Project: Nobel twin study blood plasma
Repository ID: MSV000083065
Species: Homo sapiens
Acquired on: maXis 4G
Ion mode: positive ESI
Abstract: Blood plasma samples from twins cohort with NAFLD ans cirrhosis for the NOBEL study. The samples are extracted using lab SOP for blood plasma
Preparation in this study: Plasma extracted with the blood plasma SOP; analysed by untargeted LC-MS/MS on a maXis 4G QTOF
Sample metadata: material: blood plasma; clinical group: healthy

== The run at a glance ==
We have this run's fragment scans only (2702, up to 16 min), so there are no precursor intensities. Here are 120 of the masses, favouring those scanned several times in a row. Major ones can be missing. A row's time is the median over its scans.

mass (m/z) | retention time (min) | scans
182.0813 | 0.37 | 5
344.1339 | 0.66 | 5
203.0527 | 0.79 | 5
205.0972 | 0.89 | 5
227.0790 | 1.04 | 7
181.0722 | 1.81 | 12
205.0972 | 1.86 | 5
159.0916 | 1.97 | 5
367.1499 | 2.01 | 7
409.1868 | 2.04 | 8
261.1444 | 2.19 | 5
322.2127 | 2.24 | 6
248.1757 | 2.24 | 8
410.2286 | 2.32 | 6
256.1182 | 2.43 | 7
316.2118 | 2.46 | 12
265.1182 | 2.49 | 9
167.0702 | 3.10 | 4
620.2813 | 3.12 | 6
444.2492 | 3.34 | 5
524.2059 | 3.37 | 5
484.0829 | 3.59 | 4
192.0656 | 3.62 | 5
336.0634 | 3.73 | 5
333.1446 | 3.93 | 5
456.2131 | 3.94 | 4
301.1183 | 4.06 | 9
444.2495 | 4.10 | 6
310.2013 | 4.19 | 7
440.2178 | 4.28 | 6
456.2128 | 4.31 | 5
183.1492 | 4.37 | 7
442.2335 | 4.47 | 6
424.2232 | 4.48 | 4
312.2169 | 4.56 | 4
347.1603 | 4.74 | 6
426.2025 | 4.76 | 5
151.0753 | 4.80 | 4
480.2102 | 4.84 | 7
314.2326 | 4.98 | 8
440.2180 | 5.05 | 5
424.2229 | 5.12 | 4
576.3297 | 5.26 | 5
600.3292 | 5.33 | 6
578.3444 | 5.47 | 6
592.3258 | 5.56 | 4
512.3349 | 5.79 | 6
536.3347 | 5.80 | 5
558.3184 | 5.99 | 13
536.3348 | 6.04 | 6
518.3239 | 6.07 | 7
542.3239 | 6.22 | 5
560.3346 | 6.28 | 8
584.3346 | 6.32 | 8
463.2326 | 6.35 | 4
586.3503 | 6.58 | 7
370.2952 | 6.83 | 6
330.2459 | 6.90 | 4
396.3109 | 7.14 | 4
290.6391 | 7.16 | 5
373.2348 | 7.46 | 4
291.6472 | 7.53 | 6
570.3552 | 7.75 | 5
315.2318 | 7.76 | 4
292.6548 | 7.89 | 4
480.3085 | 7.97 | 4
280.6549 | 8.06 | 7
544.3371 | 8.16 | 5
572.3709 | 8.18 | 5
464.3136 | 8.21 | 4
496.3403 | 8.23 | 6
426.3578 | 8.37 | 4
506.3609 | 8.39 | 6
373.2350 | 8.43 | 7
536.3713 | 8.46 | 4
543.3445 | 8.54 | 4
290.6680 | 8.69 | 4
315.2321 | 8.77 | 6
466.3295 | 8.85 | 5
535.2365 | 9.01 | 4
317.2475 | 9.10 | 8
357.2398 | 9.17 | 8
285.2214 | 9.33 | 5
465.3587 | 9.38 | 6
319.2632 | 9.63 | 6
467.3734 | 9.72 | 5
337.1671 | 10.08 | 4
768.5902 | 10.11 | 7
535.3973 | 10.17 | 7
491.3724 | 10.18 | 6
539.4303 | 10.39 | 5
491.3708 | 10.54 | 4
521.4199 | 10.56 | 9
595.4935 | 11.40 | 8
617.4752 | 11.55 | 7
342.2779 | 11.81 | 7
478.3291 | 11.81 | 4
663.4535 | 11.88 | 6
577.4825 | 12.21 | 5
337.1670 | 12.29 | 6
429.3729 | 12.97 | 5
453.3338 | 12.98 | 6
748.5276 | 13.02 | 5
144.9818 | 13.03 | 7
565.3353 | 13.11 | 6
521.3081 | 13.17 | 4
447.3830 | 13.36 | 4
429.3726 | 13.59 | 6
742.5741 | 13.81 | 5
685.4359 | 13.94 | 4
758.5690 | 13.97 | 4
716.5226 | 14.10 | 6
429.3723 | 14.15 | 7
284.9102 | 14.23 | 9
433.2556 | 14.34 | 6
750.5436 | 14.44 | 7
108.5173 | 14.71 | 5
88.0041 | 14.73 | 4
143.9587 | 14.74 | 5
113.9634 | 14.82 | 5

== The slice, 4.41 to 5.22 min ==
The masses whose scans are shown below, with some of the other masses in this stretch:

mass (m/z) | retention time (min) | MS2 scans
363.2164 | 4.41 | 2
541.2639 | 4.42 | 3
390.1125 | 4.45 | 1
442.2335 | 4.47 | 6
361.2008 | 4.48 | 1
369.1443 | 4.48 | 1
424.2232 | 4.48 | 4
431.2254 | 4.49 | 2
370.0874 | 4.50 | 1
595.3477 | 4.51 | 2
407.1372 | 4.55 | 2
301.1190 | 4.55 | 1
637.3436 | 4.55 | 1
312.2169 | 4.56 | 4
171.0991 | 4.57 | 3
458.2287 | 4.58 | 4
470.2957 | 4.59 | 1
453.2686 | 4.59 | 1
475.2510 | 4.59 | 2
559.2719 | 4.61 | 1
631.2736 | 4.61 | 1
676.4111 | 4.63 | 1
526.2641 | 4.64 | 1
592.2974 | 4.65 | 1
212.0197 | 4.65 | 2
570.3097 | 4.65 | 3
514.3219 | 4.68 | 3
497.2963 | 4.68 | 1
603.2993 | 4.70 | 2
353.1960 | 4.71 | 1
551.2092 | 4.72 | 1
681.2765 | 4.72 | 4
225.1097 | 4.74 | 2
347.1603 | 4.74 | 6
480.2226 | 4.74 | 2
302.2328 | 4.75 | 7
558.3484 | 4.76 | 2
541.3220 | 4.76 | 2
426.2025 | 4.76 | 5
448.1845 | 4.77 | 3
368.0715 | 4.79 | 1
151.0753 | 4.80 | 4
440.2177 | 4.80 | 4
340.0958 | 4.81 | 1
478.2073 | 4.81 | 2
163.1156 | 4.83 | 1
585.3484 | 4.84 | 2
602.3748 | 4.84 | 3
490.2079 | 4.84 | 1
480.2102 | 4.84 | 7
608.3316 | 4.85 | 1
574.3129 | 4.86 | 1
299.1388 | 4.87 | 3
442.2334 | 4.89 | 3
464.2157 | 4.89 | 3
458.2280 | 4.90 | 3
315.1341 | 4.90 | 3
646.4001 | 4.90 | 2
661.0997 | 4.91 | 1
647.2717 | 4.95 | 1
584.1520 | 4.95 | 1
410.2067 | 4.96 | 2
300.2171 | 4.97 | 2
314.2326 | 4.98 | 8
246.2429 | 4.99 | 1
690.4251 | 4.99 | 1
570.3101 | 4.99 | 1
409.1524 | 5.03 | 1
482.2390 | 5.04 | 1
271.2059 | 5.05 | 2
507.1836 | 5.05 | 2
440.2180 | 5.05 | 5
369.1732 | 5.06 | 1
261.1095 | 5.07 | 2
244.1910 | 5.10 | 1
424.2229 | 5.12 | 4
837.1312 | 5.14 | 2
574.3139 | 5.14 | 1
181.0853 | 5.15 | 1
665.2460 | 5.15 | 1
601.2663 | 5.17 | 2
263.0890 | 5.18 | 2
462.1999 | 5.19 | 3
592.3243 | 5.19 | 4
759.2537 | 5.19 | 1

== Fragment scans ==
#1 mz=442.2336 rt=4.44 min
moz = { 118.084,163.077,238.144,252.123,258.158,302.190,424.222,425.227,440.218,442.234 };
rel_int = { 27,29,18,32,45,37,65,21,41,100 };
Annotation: Ion C24H32N3O5+, likely [M+H]+ of C24H31N3O5; structure open. Estimated probability 0.77.
Peak formulas, by exact mass: m/z 442.234 precursor; m/z 424.222 C24H30N3O4+ loss of H2O; m/z 302.190 C22H24N+; m/z 252.123 C13H18NO4+; m/z 238.144 C13H20NO3+

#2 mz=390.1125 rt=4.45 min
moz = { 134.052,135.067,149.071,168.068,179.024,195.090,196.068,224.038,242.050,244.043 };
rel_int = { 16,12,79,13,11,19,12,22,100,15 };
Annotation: Tentatively COC(=O)c1cnc(CS(=O)c2nc3ccc(OC)cc3[nH]2)c(C)c1OC (C18H19N3O5S, [M+H]+). Estimated probability 0.53.
Peak formulas, by exact mass: m/z 244.043 C13H10NO2S+; m/z 242.050 C13H10N2OS+•; m/z 224.038 C10H10NO3S+; m/z 195.090 C10H13NO3+•; m/z 149.071 C8H9N2O+; m/z 135.067 C8H9NO+•
Ranked candidates for C18H19N3O5S [M+H]+: COC(=O)c1cnc(CS(=O)c2nc3ccc(OC)cc3[nH]2)c(C)c1OC (53%); none of these (47%)

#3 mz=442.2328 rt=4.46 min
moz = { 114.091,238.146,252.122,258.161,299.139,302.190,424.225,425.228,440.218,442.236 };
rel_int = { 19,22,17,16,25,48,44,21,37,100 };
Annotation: Fragments with one fitting formula: 114.091 C6H12NO+. No confident formula. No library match.

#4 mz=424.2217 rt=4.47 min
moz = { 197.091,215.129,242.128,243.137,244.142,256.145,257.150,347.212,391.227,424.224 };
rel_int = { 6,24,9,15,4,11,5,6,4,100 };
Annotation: Composition C24H30N3O4+; not identified further. This scan alone may not settle the call.

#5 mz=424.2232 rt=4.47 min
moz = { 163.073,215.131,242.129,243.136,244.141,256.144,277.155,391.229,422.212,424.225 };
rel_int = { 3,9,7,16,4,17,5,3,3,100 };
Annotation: Ranked ion formulas (unconfirmed): C24H30N3O4+ 0.33. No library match.

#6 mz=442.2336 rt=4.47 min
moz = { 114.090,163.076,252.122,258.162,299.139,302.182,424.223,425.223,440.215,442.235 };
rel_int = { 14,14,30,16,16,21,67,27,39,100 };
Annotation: Ion formula probably C24H32N3O5+. Estimated probability 0.66.
Peak formulas, by exact mass: m/z 442.235 precursor; m/z 424.223 C24H30N3O4+ loss of H2O; m/z 258.162 C17H22O2+•; m/z 252.122 C13H18NO4+; m/z 114.090 C6H12NO+

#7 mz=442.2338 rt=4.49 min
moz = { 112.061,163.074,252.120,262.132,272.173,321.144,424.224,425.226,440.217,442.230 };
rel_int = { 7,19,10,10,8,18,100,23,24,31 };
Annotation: Ion formula probably C24H32N3O5+. This scan alone may not settle the call.

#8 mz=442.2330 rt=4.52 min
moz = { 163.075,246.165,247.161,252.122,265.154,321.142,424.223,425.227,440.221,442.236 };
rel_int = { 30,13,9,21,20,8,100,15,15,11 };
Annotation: Ion formula probably C24H32N3O5+. Estimated probability 0.79.
Peak formulas, by exact mass: m/z 442.236 precursor; m/z 424.223 C24H30N3O4+ loss of H2O; m/z 265.154 C14H21N2O3+; m/z 252.122 C13H18NO4+; m/z 163.075 C10H11O2+

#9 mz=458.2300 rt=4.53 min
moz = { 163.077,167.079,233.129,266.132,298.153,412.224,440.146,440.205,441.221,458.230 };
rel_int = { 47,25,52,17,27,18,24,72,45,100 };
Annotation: Precursor loses CH2O2 to 412.224. No confident formula. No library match.

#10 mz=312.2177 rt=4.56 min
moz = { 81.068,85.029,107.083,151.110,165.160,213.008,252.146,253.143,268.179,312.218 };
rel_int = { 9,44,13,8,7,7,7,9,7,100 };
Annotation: Composition C17H30NO4+; not identified further. This scan alone may not settle the call.

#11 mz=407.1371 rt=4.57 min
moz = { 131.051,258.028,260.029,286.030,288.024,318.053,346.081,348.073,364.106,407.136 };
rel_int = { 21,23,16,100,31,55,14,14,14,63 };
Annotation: Ion formula probably C20H24ClN2O5+. Some main peaks are unassigned, so the spectrum may be mixed.

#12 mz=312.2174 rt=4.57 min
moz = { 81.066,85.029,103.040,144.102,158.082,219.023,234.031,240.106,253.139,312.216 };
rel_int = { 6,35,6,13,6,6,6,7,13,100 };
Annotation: Composition C17H30NO4+; not identified further. This scan alone may not settle the call.

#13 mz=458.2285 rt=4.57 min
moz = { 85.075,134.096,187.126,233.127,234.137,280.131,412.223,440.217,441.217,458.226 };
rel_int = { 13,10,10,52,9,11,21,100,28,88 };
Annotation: Ion formula probably C24H32N3O6+. Estimated probability 0.53.
Peak formulas, by exact mass: m/z 458.226 precursor; m/z 440.217 C24H30N3O5+ loss of H2O; m/z 412.223 C23H30N3O4+ loss of CH2O2; m/z 134.096 C9H12N+; m/z 85.075 C4H9N2+

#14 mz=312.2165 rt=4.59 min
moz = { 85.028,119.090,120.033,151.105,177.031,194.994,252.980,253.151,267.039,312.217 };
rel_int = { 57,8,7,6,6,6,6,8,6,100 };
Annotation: Ion formula probably C17H30NO4+.

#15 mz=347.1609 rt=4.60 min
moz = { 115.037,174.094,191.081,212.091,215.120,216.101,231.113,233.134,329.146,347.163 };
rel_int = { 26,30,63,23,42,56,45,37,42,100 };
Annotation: No confident formula. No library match.

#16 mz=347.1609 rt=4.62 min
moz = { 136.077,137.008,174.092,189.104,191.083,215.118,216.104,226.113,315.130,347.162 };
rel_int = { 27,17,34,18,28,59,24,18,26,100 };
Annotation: Precursor loses C5H8O4 to 215.118. No confident formula. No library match.

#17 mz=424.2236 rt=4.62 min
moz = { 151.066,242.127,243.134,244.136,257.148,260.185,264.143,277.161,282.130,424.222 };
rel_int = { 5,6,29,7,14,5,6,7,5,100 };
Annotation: Ion formula probably C24H30N3O4+. This scan alone may not settle the call.

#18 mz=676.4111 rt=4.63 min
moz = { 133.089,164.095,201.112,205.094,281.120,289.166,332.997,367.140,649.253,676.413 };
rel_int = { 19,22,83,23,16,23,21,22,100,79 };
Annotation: Ion formula probably C30H62NO15+. Another ion of the same compound would help confirm this.

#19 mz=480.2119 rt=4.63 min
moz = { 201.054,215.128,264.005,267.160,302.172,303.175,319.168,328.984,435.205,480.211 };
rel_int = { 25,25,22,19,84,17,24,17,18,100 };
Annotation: Ion formula probably C26H30N3O6+. This scan alone may not settle the call.

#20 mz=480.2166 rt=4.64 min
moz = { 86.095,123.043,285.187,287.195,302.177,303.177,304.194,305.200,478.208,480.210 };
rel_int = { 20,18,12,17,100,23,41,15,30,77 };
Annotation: No confident formula. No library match.

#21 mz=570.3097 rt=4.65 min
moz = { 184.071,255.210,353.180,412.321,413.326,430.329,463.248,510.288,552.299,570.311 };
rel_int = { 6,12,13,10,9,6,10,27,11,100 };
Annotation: Ion formula probably C29H48NO8S+. This scan alone may not settle the call.

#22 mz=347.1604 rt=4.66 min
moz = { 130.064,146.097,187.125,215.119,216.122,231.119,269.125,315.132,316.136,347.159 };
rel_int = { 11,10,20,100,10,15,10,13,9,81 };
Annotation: Ion formula probably C18H23N2O5+. This scan alone may not settle the call.

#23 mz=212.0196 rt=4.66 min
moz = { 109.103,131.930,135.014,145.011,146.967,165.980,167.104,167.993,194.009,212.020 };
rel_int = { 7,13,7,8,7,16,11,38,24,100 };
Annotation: Ion formula probably C9H10NOS2+.

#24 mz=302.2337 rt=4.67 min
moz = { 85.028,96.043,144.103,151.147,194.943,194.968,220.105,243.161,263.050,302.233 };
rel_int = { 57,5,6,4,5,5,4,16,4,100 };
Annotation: Precursor loses C3H9N to 243.161. Fragments with one fitting formula: 85.028 C4H5O2+. No confident formula. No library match.

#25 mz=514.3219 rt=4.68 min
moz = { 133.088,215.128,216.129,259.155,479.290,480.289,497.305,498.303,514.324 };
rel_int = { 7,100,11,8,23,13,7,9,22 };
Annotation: Ion C23H48NO11+, likely [M+NH4]+ of C23H44O11; structure open. This scan alone may not settle the call. Estimated probability 0.88.
Peak formulas, by exact mass: m/z 514.324 precursor; m/z 215.128 C11H19O4+
Ranked candidates for C23H44O11 [M+NH4]+: O=C(O)CCCCCCCC(=O)OCCOCCOCCOCCOCCOCCOCCO (in silico) (16%); none of these (84%)

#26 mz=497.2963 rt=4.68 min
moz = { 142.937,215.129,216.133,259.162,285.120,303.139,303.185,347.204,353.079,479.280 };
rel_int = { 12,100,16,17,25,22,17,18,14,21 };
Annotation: Appears at about the same time as scan 25, and the two masses fit one molecule, C23H44O11, as [M+NH4]+ there and [M+H]+ here. From this scan alone: No confident formula. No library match.

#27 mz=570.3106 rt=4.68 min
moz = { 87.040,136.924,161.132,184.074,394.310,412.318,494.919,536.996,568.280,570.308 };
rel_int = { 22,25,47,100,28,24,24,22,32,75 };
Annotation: Fragments with one fitting formula: 161.132 C12H17+. No confident formula. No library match.

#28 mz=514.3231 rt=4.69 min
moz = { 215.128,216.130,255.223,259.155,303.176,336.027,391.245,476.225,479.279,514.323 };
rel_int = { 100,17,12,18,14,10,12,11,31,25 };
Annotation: Composition C23H48NO11+; not identified further. This scan alone may not settle the call.

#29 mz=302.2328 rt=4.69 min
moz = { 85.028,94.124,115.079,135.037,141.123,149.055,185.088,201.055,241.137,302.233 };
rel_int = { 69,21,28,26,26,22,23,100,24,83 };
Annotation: Composition C16H32NO4+; not identified further. This scan alone may not settle the call. Some main peaks are unassigned, so the spectrum may be mixed.

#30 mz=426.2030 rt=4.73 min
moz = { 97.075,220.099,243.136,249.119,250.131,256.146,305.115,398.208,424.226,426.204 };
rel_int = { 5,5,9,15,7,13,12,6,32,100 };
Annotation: Precursor loses CO to 398.208. No confident formula. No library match.

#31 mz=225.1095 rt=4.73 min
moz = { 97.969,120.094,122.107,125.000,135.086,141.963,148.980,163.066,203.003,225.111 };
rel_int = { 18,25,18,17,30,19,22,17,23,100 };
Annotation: No confident formula. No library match.

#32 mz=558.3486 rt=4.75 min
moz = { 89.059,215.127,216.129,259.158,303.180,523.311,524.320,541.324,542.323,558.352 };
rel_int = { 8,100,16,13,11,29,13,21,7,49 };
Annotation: Precursor loses H2O + NH3 to 523.311. Fragments with one fitting formula: 89.059 C4H9O2+. No confident formula. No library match.

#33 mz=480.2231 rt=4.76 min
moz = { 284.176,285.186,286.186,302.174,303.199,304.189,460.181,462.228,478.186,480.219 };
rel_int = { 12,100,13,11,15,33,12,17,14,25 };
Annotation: Ion formula probably C24H34NO9+. This scan alone may not settle the call.

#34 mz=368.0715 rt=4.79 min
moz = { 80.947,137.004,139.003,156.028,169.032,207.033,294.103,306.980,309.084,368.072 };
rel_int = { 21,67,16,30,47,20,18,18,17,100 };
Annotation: No confident formula. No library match.

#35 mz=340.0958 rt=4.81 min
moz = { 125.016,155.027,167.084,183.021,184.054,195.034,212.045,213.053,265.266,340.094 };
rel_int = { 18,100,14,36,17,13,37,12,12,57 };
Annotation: Ranked ion formulas (unconfirmed): C14H18N3O5S+ 0.55. If right, neutral C14H17N3O5S, [M+H]+. Assuming C14H18N3O5S+: assigned product ions: 212.045 C11H6N3O2+, 184.054 C7H10N3OS+, 183.021 C7H7N2O2S+, 155.027 C6H7N2OS+, 125.016 C5H5N2S+. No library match.

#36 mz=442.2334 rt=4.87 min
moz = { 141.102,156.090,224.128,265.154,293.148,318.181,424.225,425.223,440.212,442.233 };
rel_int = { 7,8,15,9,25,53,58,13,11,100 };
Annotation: Ion C24H32N3O5+, likely [M+H]+ of C24H31N3O5; structure open. Estimated probability 0.82.
Peak formulas, by exact mass: m/z 442.233 precursor; m/z 318.181 C17H24N3O3+; m/z 265.154 C14H21N2O3+; m/z 224.128 C12H18NO3+; m/z 141.102 C7H13N2O+

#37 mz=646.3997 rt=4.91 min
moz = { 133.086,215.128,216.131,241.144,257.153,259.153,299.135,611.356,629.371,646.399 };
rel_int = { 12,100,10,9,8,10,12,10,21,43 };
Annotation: Precursor loses NH3 to 629.371. Fragments with one fitting formula: 133.086 C6H13O3+. No confident formula. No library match.

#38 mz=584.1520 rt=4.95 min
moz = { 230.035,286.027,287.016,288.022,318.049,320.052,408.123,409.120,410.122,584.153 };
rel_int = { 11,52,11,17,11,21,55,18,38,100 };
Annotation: Composition C26H31ClNO12+; not identified further. This scan alone may not settle the call.

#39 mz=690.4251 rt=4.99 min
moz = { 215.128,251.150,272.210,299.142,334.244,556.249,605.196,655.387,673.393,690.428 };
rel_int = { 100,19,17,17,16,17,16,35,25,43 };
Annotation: Precursor loses H2O + NH3 to 655.387. No confident formula. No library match.

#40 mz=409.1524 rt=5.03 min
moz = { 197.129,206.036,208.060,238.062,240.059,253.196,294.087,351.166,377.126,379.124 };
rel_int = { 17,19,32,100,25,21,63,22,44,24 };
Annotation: Tentatively amlodipine, CCOC(=O)C1=C(COCCN)NC(C)=C(C(=O)OC)C1c1ccccc1Cl (C20H25ClN2O5, [M+H]+). Estimated probability 0.56. Likely class: Pyridines and derivatives.
Peak formulas, by exact mass: m/z 377.126 C19H22ClN2O4+ loss of CH4O; m/z 238.062 C12H13ClNO2+; m/z 208.060 C10H10NO4+; m/z 206.036 C11H9ClNO+
Ranked candidates for C20H25ClN2O5 [M+H]+: amlodipine, CCOC(=O)C1=C(COCCN)NC(C)=C(C(=O)OC)C1c1ccccc1Cl (76%); none of these (24%)

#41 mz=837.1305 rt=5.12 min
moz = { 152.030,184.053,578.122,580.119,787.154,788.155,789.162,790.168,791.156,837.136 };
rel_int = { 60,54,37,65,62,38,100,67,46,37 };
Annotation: No confident formula. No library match.

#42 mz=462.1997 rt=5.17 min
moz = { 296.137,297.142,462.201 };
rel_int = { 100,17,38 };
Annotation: Ion formula probably C24H29N3NaO5+. This scan alone may not settle the call. Estimated probability 0.70.
Peak formulas, by exact mass: m/z 462.201 precursor; m/z 296.137 C15H19N3NaO2+

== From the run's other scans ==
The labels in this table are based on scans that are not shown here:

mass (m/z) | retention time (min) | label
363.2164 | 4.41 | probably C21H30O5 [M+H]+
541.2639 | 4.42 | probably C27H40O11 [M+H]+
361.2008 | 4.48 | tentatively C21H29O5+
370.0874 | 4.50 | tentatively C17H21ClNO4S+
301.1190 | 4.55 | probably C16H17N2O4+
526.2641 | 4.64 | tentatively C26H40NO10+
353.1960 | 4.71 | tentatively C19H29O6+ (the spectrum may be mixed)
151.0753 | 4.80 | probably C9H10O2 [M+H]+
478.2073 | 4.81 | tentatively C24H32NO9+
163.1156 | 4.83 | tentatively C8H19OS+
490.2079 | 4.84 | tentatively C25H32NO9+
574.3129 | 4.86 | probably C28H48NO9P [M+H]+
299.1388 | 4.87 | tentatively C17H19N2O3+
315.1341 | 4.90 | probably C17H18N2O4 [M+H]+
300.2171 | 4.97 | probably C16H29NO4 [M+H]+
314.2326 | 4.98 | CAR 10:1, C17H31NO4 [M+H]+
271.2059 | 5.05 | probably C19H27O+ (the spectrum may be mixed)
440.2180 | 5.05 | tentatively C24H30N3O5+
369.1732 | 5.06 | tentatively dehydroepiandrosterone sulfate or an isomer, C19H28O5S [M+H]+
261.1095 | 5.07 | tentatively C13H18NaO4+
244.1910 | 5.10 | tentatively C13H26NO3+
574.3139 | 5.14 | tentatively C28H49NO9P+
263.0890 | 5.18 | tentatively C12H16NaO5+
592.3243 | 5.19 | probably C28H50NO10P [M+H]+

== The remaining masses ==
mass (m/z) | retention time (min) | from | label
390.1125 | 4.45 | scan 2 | tentatively COC(=O)c1cnc(CS(=O)c2nc3ccc(OC)cc3[nH]2)c(C)c1OC, C18H19N3O5S [M+H]+
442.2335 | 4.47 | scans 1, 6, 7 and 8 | probably C24H31N3O5 [M+H]+
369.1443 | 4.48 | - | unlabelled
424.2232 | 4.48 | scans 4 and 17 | probably C24H30N3O4+
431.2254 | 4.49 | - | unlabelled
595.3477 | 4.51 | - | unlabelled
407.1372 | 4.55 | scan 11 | tentatively C20H24ClN2O5+ (the spectrum may be mixed)
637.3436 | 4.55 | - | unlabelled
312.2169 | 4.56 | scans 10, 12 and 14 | probably C17H30NO4+
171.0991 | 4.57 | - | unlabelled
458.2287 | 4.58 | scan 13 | tentatively C24H32N3O6+
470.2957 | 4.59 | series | likely an ethoxylated polymer, in a series with steps of C2H4O
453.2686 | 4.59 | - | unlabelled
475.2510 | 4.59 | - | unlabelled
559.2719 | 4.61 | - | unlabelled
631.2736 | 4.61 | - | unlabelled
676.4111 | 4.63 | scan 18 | tentatively C30H62NO15+
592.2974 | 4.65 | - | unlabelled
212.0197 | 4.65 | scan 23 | tentatively C9H10NOS2+
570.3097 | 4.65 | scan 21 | tentatively C29H48NO8S+
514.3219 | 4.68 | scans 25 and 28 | probably C23H44O11 [M+NH4]+, in a PEG-type series, so probably a contaminant
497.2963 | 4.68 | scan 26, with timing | probably [M+H]+ of the molecule that gives 514.3219 (C23H44O11), in a PEG-type series, so probably a contaminant
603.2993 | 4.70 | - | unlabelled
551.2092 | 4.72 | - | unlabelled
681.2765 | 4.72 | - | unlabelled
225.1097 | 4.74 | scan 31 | unlabelled
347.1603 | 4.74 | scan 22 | tentatively C18H23N2O5+
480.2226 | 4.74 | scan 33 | tentatively C24H34NO9+
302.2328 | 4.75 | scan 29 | probably C16H32NO4+ (the spectrum may be mixed)
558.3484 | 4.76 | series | likely an ethoxylated polymer, in a series with steps of C2H4O
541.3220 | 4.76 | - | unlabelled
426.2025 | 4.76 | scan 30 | unlabelled
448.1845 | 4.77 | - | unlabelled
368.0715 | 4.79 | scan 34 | unlabelled
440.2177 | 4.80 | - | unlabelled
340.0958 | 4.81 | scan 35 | unlabelled
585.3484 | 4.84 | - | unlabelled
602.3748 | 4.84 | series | likely an ethoxylated polymer, in a series with steps of C2H4O
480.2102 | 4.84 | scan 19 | tentatively C26H30N3O6+
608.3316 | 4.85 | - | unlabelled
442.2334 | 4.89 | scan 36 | probably C24H31N3O5 [M+H]+
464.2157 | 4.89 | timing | probably [M+Na]+ of the molecule that gives 442.2334 (C24H31N3O5)
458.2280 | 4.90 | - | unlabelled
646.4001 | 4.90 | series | likely an ethoxylated polymer, in a series with steps of C2H4O
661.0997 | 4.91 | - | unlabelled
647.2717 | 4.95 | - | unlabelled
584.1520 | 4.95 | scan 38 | probably C26H31ClNO12+
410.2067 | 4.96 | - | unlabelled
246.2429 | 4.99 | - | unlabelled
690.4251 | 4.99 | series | likely an ethoxylated polymer, in a series with steps of C2H4O
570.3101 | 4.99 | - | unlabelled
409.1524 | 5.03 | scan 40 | tentatively amlodipine, C20H25ClN2O5 [M+H]+
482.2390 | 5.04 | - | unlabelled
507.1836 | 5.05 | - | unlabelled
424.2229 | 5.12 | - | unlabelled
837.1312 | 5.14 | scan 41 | unlabelled
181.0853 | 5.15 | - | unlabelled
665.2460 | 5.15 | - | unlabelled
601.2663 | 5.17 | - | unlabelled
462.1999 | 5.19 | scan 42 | tentatively C24H29N3NaO5+
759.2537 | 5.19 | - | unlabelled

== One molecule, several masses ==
- At 4.68 min, 2 masses probably come from one molecule, C23H44O11, in a PEG-type series, so probably a contaminant: 514.3219 [M+NH4]+ and 497.2963 [M+H]+.
- At 4.89 min, 2 masses probably come from one molecule, C24H31N3O5: 442.2334 [M+H]+ and 464.2157 [M+Na]+.